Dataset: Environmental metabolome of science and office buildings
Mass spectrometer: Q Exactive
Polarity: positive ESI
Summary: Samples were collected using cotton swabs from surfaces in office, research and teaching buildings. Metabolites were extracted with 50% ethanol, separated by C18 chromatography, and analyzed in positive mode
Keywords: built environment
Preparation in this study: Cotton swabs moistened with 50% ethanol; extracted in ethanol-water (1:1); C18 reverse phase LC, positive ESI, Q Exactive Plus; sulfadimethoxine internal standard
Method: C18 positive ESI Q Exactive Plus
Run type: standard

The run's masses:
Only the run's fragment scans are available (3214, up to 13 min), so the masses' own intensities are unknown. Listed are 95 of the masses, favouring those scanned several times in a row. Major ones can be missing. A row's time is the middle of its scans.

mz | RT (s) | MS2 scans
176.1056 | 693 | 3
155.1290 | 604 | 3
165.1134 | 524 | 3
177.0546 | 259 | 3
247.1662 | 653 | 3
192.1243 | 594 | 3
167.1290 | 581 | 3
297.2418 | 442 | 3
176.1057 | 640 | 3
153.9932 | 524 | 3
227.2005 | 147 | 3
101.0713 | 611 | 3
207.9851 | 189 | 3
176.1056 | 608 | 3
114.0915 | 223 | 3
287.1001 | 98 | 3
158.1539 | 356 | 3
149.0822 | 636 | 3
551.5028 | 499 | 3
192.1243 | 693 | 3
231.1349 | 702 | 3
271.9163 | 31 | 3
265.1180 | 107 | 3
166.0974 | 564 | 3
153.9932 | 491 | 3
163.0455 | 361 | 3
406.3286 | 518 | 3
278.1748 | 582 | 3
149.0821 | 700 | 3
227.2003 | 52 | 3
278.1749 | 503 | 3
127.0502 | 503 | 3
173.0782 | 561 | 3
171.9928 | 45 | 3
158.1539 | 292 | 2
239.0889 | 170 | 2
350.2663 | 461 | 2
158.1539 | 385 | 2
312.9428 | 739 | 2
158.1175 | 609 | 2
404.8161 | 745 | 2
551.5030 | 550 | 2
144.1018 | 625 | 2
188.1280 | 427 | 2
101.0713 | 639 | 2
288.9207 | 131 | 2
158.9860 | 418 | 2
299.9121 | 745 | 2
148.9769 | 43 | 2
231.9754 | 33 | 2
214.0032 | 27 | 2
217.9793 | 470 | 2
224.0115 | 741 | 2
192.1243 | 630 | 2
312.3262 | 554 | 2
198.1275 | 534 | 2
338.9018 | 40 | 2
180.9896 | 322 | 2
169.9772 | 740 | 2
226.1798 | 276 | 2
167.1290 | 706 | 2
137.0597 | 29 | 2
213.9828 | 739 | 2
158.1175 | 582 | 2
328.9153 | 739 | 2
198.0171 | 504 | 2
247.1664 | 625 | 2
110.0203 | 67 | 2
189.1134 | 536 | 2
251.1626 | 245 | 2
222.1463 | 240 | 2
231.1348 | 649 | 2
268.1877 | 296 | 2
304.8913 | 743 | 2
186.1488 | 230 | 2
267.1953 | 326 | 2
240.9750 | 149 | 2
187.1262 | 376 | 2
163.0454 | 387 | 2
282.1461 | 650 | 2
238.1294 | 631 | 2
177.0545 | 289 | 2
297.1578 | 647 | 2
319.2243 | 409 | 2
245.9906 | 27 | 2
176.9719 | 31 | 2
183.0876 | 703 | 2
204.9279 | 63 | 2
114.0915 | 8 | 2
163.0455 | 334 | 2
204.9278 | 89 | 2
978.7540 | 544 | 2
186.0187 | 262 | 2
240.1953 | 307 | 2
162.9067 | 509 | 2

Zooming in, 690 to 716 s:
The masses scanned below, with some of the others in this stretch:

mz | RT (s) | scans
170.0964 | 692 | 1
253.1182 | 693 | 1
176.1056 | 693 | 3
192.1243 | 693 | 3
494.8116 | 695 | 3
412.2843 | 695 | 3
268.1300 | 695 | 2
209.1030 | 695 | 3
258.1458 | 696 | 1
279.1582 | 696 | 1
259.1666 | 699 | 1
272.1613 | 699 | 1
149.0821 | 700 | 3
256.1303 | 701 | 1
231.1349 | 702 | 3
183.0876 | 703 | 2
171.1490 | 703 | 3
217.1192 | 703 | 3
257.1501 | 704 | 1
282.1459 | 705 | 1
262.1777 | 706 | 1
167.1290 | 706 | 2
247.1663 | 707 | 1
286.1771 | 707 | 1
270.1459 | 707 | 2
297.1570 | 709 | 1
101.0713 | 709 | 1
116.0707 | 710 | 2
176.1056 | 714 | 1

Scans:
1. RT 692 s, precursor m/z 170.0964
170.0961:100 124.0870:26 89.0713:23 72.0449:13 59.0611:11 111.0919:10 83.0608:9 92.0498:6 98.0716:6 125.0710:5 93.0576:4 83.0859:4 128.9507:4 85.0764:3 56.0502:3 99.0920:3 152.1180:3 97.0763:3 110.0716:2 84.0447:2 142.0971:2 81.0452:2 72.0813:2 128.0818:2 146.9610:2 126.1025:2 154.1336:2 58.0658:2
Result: Ion formula probably C12H12N+.

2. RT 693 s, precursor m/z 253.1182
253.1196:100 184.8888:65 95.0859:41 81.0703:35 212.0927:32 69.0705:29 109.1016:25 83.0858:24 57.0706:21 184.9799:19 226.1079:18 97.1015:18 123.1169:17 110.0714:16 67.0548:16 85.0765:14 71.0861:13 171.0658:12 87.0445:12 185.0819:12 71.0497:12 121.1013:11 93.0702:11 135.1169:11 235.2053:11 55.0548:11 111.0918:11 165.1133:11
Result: Ion formula probably C12H17N2O4+. This spectrum alone may not be enough to confirm it.
Assigned peaks:
m/z 55.0548 C4H7+
m/z 57.0706 C4H9+
m/z 67.0548 C5H7+
m/z 69.0705 C5H9+
m/z 71.0497 C4H7O+
m/z 71.0861 C5H11+
m/z 81.0703 C6H9+
m/z 83.0858 C6H11+
m/z 85.0765 C4H9N2+
m/z 87.0445 C4H7O2+
m/z 93.0702 C7H9+
m/z 95.0859 C7H11+
m/z 97.1015 C7H13+
m/z 109.1016 C8H13+
m/z 111.0918 C6H11N2+
m/z 121.1013 C9H13+
m/z 123.1169 C9H15+
m/z 135.1169 C10H15+
m/z 171.0658 C8H11O4+ loss of C4H6N2
m/z 185.0819 C9H13O4+ loss of C3H4N2
m/z 212.0927 C10H14NO4+ loss of C2H3N
m/z 226.1079 C11H16NO4+ loss of HCN
m/z 253.1196 C12H17N2O4+ (precursor)

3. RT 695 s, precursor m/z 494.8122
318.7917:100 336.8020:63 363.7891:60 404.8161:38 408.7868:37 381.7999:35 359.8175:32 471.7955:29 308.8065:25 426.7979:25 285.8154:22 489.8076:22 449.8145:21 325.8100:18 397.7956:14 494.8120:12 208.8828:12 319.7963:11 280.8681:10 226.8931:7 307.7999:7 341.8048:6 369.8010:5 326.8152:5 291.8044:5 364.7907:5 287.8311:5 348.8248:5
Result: Likely inorganic or metal-containing ion.

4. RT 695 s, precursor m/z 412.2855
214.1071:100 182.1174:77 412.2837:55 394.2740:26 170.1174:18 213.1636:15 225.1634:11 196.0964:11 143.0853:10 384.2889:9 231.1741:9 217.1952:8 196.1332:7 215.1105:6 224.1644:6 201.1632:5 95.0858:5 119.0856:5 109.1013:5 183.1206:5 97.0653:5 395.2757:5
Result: The ion is C26H38NO3+. Likely class: Prenol lipids.
Assigned peaks:
m/z 95.0858 C7H11+
m/z 97.0653 C6H9O+
m/z 109.1013 C8H13+
m/z 119.0856 C9H11+
m/z 143.0853 C11H11+
m/z 170.1174 C9H16NO2+
m/z 182.1174 C10H16NO2+
m/z 196.0964 C10H14NO3+
m/z 196.1332 C11H18NO2+
m/z 201.1632 C15H21+
m/z 213.1636 C16H21+
m/z 217.1952 C16H25+
m/z 224.1644 C13H22NO2+
m/z 225.1634 C17H21+
m/z 231.1741 C16H23O+
m/z 394.2740 C26H36NO2+ loss of H2O
m/z 412.2837 C26H38NO3+ (precursor)

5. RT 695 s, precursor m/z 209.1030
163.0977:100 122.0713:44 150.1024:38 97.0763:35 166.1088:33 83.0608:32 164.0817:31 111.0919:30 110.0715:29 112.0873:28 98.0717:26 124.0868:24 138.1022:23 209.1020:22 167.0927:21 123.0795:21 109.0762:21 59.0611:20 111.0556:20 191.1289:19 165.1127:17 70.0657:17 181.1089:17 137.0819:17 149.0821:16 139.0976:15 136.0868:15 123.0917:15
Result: Ion formula probably C9H13N4O2+.
Assigned peaks:
m/z 59.0611 C2H7N2+
m/z 70.0657 C4H8N+
m/z 83.0608 C4H7N2+
m/z 97.0763 C5H9N2+
m/z 98.0717 C4H8N3+
m/z 109.0762 C6H9N2+
m/z 110.0715 C5H8N3+ loss of C4H5NO2
m/z 111.0556 C5H7N2O+ loss of C4H6N2O
m/z 111.0919 C6H11N2+ loss of C3H2N2O2
m/z 112.0873 C5H10N3+ loss of C4H3NO2
m/z 122.0713 C6H8N3+ loss of C3H5NO2
m/z 123.0795 C6H9N3+•
m/z 123.0917 C7H11N2+ loss of C2H2N2O2
m/z 124.0868 C6H10N3+ loss of C3H3NO2
m/z 136.0868 C7H10N3+ loss of C2H3NO2
m/z 137.0819 C6H9N4+ loss of C3H4O2
m/z 138.1022 C7H12N3+ loss of C2HNO2
m/z 139.0976 C6H11N4+ loss of C3H2O2
m/z 149.0821 C7H9N4+ loss of C2H4O2
m/z 150.1024 C8H12N3+ loss of CHNO2
m/z 163.0977 C8H11N4+ loss of CH2O2
m/z 164.0817 C8H10N3O+ loss of CH3NO
m/z 167.0927 C7H11N4O+ loss of C2H2O
m/z 181.1089 C8H13N4O+ loss of CO
m/z 209.1020 C9H13N4O2+ (precursor)

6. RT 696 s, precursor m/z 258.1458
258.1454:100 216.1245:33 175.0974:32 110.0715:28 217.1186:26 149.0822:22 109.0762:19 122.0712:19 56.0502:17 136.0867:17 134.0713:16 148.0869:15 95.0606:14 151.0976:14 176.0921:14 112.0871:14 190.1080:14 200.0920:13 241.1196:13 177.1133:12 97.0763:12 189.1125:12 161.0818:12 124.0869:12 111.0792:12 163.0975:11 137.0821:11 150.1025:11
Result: Ion formula probably C12H16N7+. Another ion of the same compound would help confirm this.
Assigned peaks:
m/z 56.0502 C3H6N+
m/z 95.0606 C5H7N2+
m/z 97.0763 C5H9N2+
m/z 109.0762 C6H9N2+
m/z 110.0715 C5H8N3+
m/z 112.0871 C5H10N3+
m/z 122.0712 C6H8N3+
m/z 124.0869 C6H10N3+
m/z 134.0713 C7H8N3+
m/z 136.0867 C7H10N3+
m/z 137.0821 C6H9N4+
m/z 148.0869 C8H10N3+
m/z 149.0822 C7H9N4+
m/z 150.1025 C8H12N3+
m/z 151.0976 C7H11N4+
m/z 161.0818 C8H9N4+ loss of C4H7N3
m/z 163.0975 C8H11N4+ loss of C4H5N3
m/z 175.0974 C9H11N4+ loss of C3H5N3
m/z 216.1245 C11H14N5+ loss of CH2N2
m/z 241.1196 C12H13N6+ loss of NH3
m/z 258.1454 C12H16N7+ (precursor)

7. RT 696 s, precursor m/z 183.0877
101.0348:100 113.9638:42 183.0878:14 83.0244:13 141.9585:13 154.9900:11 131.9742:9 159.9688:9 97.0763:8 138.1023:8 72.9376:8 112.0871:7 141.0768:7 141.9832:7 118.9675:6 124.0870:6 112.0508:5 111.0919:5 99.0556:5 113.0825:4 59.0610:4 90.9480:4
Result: Ion formula probably C7H11N4O2+.
Assigned peaks:
m/z 59.0610 C2H7N2+
m/z 83.0244 C3H3N2O+
m/z 97.0763 C5H9N2+ loss of C2H2N2O2
m/z 99.0556 C4H7N2O+ loss of C3H4N2O
m/z 101.0348 C3H5N2O2+ loss of C4H6N2
m/z 111.0919 C6H11N2+ loss of CN2O2
m/z 112.0508 C4H6N3O+ loss of C3H5NO
m/z 112.0871 C5H10N3+ loss of C2HNO2
m/z 113.0825 C4H9N4+ loss of C3H2O2
m/z 124.0870 C6H10N3+ loss of CHNO2
m/z 141.0768 C5H9N4O+ loss of C2H2O
m/z 183.0878 C7H11N4O2+ (precursor)

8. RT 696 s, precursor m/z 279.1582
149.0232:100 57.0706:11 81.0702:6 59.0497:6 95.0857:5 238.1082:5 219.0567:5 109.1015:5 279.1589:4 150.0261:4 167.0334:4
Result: Level 3: C16H22O4 | [M+H]+ | Dibutyl phthalate or isomer | CCCCOC(=O)c1ccccc1C(=O)OCCCC Alternative with the same formula: Diisobutyl phthalate (CC(C)COC(=O)c1ccccc1C(=O)OCC(C)C).
Assigned peaks:
m/z 57.0706 C4H9+
m/z 81.0702 C6H9+
m/z 95.0857 C7H11+
m/z 109.1015 C8H13+
m/z 149.0232 C8H5O3+
m/z 167.0334 C8H7O4+
m/z 279.1589 C16H23O4+ (precursor)

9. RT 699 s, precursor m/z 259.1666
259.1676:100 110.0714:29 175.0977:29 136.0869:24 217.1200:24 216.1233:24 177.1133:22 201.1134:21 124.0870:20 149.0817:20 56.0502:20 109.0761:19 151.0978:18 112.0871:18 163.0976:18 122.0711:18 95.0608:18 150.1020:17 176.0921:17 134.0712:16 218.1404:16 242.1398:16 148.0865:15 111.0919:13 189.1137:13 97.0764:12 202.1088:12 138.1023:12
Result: Ion formula probably C13H19N6+. Another ion of the same compound would help confirm this.
Assigned peaks:
m/z 56.0502 C3H6N+
m/z 95.0608 C5H7N2+
m/z 97.0764 C5H9N2+
m/z 109.0761 C6H9N2+
m/z 110.0714 C5H8N3+
m/z 111.0919 C6H11N2+
m/z 112.0871 C5H10N3+
m/z 122.0711 C6H8N3+
m/z 124.0870 C6H10N3+
m/z 134.0712 C7H8N3+
m/z 136.0869 C7H10N3+
m/z 138.1023 C7H12N3+
m/z 148.0865 C8H10N3+
m/z 149.0817 C7H9N4+
m/z 150.1020 C8H12N3+
m/z 151.0978 C7H11N4+
m/z 163.0976 C8H11N4+ loss of C5H8N2
m/z 175.0977 C9H11N4+ loss of C4H8N2
m/z 189.1137 C10H13N4+ loss of C3H6N2
m/z 201.1134 C11H13N4+ loss of C2H6N2
m/z 202.1088 C10H12N5+ loss of C3H7N
m/z 217.1200 C10H13N6+ loss of C3H6
m/z 218.1404 C11H16N5+ loss of C2H3N
m/z 242.1398 C13H16N5+ loss of NH3
m/z 259.1676 C13H19N6+ (precursor)

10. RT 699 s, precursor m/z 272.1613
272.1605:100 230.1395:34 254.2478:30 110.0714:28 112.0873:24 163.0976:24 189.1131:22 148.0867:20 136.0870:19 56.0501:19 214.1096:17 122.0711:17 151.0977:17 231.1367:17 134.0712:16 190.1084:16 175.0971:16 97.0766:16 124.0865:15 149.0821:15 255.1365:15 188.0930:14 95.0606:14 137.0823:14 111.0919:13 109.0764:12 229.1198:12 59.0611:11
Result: Precursor loses NH3 to 255.1365. Low-mass fragments fit 151.0977 C7H11N4+, 149.0821 C7H9N4+, 137.0823 C6H9N4+, 136.0870 C7H10N3+, 122.0711 C6H8N3+, 112.0873 C5H10N3+, 111.0919 C6H11N2+, 110.0714 C5H8N3+, 109.0764 C6H9N2+, 97.0766 C5H9N2+, 95.0606 C5H7N2+, 56.0501 C3H6N+.

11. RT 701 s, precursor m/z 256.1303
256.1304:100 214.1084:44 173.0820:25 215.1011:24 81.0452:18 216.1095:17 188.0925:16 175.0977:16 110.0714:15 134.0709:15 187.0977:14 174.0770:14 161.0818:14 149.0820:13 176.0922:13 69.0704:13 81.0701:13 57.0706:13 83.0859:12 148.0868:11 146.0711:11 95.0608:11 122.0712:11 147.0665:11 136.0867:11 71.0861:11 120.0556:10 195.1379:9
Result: Low-mass fragments fit 149.0820 C7H9N4+, 148.0868 C8H10N3+, 147.0665 C7H7N4+, 136.0867 C7H10N3+, 134.0709 C7H8N3+, 122.0712 C6H8N3+, 120.0556 C6H6N3+, 110.0714 C5H8N3+, 95.0608 C5H7N2+, 83.0859 C6H11+, 81.0701 C6H9+, 81.0452 C4H5N2+, 71.0861 C5H11+, 69.0704 C5H9+.

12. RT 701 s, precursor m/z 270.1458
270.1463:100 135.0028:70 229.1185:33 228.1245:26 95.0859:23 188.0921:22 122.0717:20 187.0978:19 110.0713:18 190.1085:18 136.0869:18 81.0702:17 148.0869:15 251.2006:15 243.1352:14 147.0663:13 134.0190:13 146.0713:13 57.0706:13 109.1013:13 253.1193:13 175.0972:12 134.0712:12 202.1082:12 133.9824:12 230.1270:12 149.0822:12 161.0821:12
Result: Precursor loses NH3 to 253.1193, HCN to 243.1352. Low-mass fragments fit 161.0821 C8H9N4+, 149.0822 C7H9N4+, 148.0869 C8H10N3+, 136.0869 C7H10N3+, 134.0712 C7H8N3+, 122.0717 C6H8N3+, 110.0713 C5H8N3+, 109.1013 C8H13+, 95.0859 C7H11+, 81.0702 C6H9+.

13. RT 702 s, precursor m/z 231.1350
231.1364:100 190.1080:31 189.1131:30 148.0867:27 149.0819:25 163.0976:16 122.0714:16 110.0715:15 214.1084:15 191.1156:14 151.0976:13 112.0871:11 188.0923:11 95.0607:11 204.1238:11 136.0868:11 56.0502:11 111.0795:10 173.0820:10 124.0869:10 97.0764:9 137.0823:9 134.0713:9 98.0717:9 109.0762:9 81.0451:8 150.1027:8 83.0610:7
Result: The ion is C11H15N6+. Another ion of the same compound would help confirm this.
Assigned peaks:
m/z 56.0502 C3H6N+
m/z 81.0451 C4H5N2+
m/z 83.0610 C4H7N2+
m/z 95.0607 C5H7N2+
m/z 97.0764 C5H9N2+
m/z 98.0717 C4H8N3+
m/z 109.0762 C6H9N2+
m/z 110.0715 C5H8N3+
m/z 112.0871 C5H10N3+
m/z 122.0714 C6H8N3+
m/z 124.0869 C6H10N3+
m/z 134.0713 C7H8N3+ loss of C4H7N3
m/z 136.0868 C7H10N3+ loss of C4H5N3
m/z 137.0823 C6H9N4+ loss of C5H6N2
m/z 148.0867 C8H10N3+ loss of C3H5N3
m/z 149.0819 C7H9N4+ loss of C4H6N2
m/z 150.1027 C8H12N3+ loss of C3H3N3
m/z 151.0976 C7H11N4+ loss of C4H4N2
m/z 163.0976 C8H11N4+ loss of C3H4N2
m/z 173.0820 C9H9N4+ loss of C2H6N2
m/z 189.1131 C10H13N4+ loss of CH2N2
m/z 204.1238 C10H14N5+ loss of HCN
m/z 214.1084 C11H12N5+ loss of NH3
m/z 231.1364 C11H15N6+ (precursor)

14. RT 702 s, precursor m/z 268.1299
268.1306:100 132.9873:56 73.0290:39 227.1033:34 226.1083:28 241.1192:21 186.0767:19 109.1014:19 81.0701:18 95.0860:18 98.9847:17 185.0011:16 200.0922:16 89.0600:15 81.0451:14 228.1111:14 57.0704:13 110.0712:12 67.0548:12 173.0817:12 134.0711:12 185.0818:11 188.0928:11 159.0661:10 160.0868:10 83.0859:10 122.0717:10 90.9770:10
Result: Precursor loses HCN to 241.1192, C6H10O4 to 122.0717. Low-mass fragments fit 160.0868 C9H10N3+, 134.0711 C7H8N3+, 122.0717 C6H8N3+, 110.0712 C5H8N3+, 109.1014 C8H13+, 95.0860 C7H11+, 89.0600 C4H9O2+, 83.0859 C6H11+, 81.0701 C6H9+, 81.0451 C4H5N2+, 73.0290 C3H5O2+, 67.0548 C5H7+, 57.0704 C4H9+.

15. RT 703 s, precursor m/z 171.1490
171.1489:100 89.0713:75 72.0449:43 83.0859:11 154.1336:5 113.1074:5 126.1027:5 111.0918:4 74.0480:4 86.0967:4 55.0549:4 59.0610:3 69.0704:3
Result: Tentatively 3-Cyclohexyl-1,1-dimethylurea, CN(C)C(=O)NC1CCCCC1 (C9H18N2O, [M+H]+).
Structure candidates for C9H18N2O [M+H]+, most likely first:
3-Cyclohexyl-1,1-dimethylurea, CN(C)C(=O)NC1CCCCC1: 0.64
not listed: 0.36
Assigned peaks:
m/z 55.0549 C4H7+
m/z 59.0610 C2H7N2+
m/z 69.0704 C5H9+
m/z 72.0449 C3H6NO+ loss of C6H13N
m/z 83.0859 C6H11+ loss of C3H8N2O
m/z 86.0967 C5H12N+ loss of C4H7NO
m/z 89.0713 C3H9N2O+ loss of C6H10
m/z 111.0918 C6H11N2+ loss of C3H8O
m/z 113.1074 C6H13N2+ loss of C3H6O
m/z 171.1489 C9H19N2O+ (precursor)

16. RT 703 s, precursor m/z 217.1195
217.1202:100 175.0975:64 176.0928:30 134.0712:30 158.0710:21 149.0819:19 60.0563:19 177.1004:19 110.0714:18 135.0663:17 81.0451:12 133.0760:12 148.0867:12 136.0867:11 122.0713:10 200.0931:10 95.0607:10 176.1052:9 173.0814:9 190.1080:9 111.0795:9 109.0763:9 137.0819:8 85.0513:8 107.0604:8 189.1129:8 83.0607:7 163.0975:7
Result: Ion formula probably C10H13N6+.
Assigned peaks:
m/z 81.0451 C4H5N2+
m/z 83.0607 C4H7N2+
m/z 95.0607 C5H7N2+
m/z 107.0604 C6H7N2+
m/z 109.0763 C6H9N2+
m/z 110.0714 C5H8N3+
m/z 122.0713 C6H8N3+ loss of C4H5N3
m/z 133.0760 C8H9N2+ loss of C2H4N4
m/z 134.0712 C7H8N3+ loss of C3H5N3
m/z 135.0663 C6H7N4+ loss of C4H6N2
m/z 136.0867 C7H10N3+ loss of C3H3N3
m/z 137.0819 C6H9N4+ loss of C4H4N2
m/z 148.0867 C8H10N3+ loss of C2H3N3
m/z 149.0819 C7H9N4+ loss of C3H4N2
m/z 158.0710 C9H8N3+ loss of CH5N3
m/z 163.0975 C8H11N4+ loss of C2H2N2
m/z 175.0975 C9H11N4+ loss of CH2N2
m/z 176.0928 C8H10N5+ loss of C2H3N
m/z 176.1052 C9H12N4+•
m/z 200.0931 C10H10N5+ loss of NH3
m/z 217.1202 C10H13N6+ (precursor)

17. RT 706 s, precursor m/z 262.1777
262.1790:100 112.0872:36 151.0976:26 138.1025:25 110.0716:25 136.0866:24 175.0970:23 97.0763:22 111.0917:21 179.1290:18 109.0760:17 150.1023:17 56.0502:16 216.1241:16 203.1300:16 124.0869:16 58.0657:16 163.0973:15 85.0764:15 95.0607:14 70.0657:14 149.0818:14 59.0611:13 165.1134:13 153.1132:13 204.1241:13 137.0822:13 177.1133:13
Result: Formula only (level 4): ion C12H20N7+; adduct uncertain.
Assigned peaks:
m/z 56.0502 C3H6N+
m/z 58.0657 C3H8N+
m/z 59.0611 C2H7N2+
m/z 70.0657 C4H8N+
m/z 85.0764 C4H9N2+
m/z 95.0607 C5H7N2+
m/z 97.0763 C5H9N2+
m/z 109.0760 C6H9N2+
m/z 110.0716 C5H8N3+
m/z 111.0917 C6H11N2+
m/z 112.0872 C5H10N3+
m/z 124.0869 C6H10N3+
m/z 136.0866 C7H10N3+
m/z 137.0822 C6H9N4+
m/z 138.1025 C7H12N3+
m/z 149.0818 C7H9N4+
m/z 150.1023 C8H12N3+
m/z 151.0976 C7H11N4+
m/z 153.1132 C7H13N4+
m/z 163.0973 C8H11N4+ loss of C4H9N3
m/z 165.1134 C8H13N4+ loss of C4H7N3
m/z 179.1290 C9H15N4+ loss of C3H5N3
m/z 203.1300 C11H15N4+ loss of CH5N3
m/z 204.1241 C10H14N5+ loss of C2H6N2
m/z 216.1241 C11H14N5+ loss of CH6N2
m/z 262.1790 C12H20N7+ (precursor)

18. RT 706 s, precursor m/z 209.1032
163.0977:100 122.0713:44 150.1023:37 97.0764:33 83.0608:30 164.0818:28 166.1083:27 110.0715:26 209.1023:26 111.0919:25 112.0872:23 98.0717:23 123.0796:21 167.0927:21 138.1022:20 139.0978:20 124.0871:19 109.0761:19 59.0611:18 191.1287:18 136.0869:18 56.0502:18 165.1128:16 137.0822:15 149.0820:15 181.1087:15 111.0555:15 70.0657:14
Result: Ion formula probably C9H13N4O2+.
Assigned peaks:
m/z 56.0502 C3H6N+
m/z 59.0611 C2H7N2+
m/z 70.0657 C4H8N+
m/z 83.0608 C4H7N2+
m/z 97.0764 C5H9N2+
m/z 98.0717 C4H8N3+
m/z 109.0761 C6H9N2+
m/z 110.0715 C5H8N3+ loss of C4H5NO2
m/z 111.0555 C5H7N2O+ loss of C4H6N2O
m/z 111.0919 C6H11N2+ loss of C3H2N2O2
m/z 112.0872 C5H10N3+ loss of C4H3NO2
m/z 122.0713 C6H8N3+ loss of C3H5NO2
m/z 123.0796 C6H9N3+•
m/z 124.0871 C6H10N3+ loss of C3H3NO2
m/z 136.0869 C7H10N3+ loss of C2H3NO2
m/z 137.0822 C6H9N4+ loss of C3H4O2
m/z 138.1022 C7H12N3+ loss of C2HNO2
m/z 139.0978 C6H11N4+ loss of C3H2O2
m/z 149.0820 C7H9N4+ loss of C2H4O2
m/z 150.1023 C8H12N3+ loss of CHNO2
m/z 163.0977 C8H11N4+ loss of CH2O2
m/z 164.0818 C8H10N3O+ loss of CH3NO
m/z 165.1128 C8H13N4+ loss of CO2
m/z 167.0927 C7H11N4O+ loss of C2H2O
m/z 181.1087 C8H13N4O+ loss of CO
m/z 209.1023 C9H13N4O2+ (precursor)

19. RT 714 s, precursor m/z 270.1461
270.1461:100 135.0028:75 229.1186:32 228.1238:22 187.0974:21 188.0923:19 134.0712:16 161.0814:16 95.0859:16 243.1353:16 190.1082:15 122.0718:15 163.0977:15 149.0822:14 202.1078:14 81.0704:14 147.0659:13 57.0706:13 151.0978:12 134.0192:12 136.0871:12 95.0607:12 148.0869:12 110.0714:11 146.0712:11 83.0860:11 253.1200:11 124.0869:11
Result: Precursor loses NH3 to 253.1200, HCN to 243.1353. Low-mass fragments fit 163.0977 C8H11N4+, 161.0814 C7H13O4+, 151.0978 C7H11N4+, 149.0822 C7H9N4+, 148.0869 C8H10N3+, 147.0659 C6H11O4+, 136.0871 C7H10N3+, 134.0712 C7H8N3+, 124.0869 C6H10N3+, 122.0718 C6H8N3+, 110.0714 C5H8N3+, 95.0859 C7H11+, 95.0607 C5H7N2+, 83.0860 C6H11+, 81.0704 C6H9+.

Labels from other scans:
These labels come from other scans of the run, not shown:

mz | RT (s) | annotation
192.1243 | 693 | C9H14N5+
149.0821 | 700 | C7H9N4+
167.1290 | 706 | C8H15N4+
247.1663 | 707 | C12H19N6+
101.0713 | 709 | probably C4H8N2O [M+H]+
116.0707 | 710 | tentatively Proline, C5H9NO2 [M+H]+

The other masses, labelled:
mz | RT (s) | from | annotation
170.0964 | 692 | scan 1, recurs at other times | tentatively C12H12N+ (perhaps background, or a peak's tail)
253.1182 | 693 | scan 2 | tentatively C12H17N2O4+
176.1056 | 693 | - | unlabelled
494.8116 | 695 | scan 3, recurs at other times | probably an inorganic or metal-containing ion (perhaps background, or a peak's tail)
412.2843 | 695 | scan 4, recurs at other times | C26H38NO3+ (perhaps background, or a peak's tail)
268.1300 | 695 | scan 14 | unlabelled
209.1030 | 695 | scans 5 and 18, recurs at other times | tentatively C9H13N4O2+ (perhaps background, or a peak's tail)
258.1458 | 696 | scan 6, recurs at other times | tentatively C12H16N7+ (perhaps background, or a peak's tail)
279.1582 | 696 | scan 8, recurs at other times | tentatively Dibutyl phthalate or an isomer, C16H22O4 [M+H]+, usually a lab contaminant (perhaps background, or a peak's tail)
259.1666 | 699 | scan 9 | tentatively C13H19N6+
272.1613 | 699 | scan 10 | unlabelled
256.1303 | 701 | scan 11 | unlabelled
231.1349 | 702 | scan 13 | probably C11H15N6+
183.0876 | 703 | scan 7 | tentatively C7H11N4O2+
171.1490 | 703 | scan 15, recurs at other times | tentatively 3-Cyclohexyl-1,1-dimethylurea, C9H18N2O [M+H]+ (perhaps background, or a peak's tail)
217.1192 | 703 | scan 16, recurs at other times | tentatively C10H13N6+ (perhaps background, or a peak's tail)
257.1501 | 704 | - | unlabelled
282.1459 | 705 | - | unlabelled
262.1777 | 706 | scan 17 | C12H20N7+
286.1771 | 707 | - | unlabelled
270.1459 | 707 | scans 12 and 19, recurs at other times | unlabelled (perhaps background, or a peak's tail)
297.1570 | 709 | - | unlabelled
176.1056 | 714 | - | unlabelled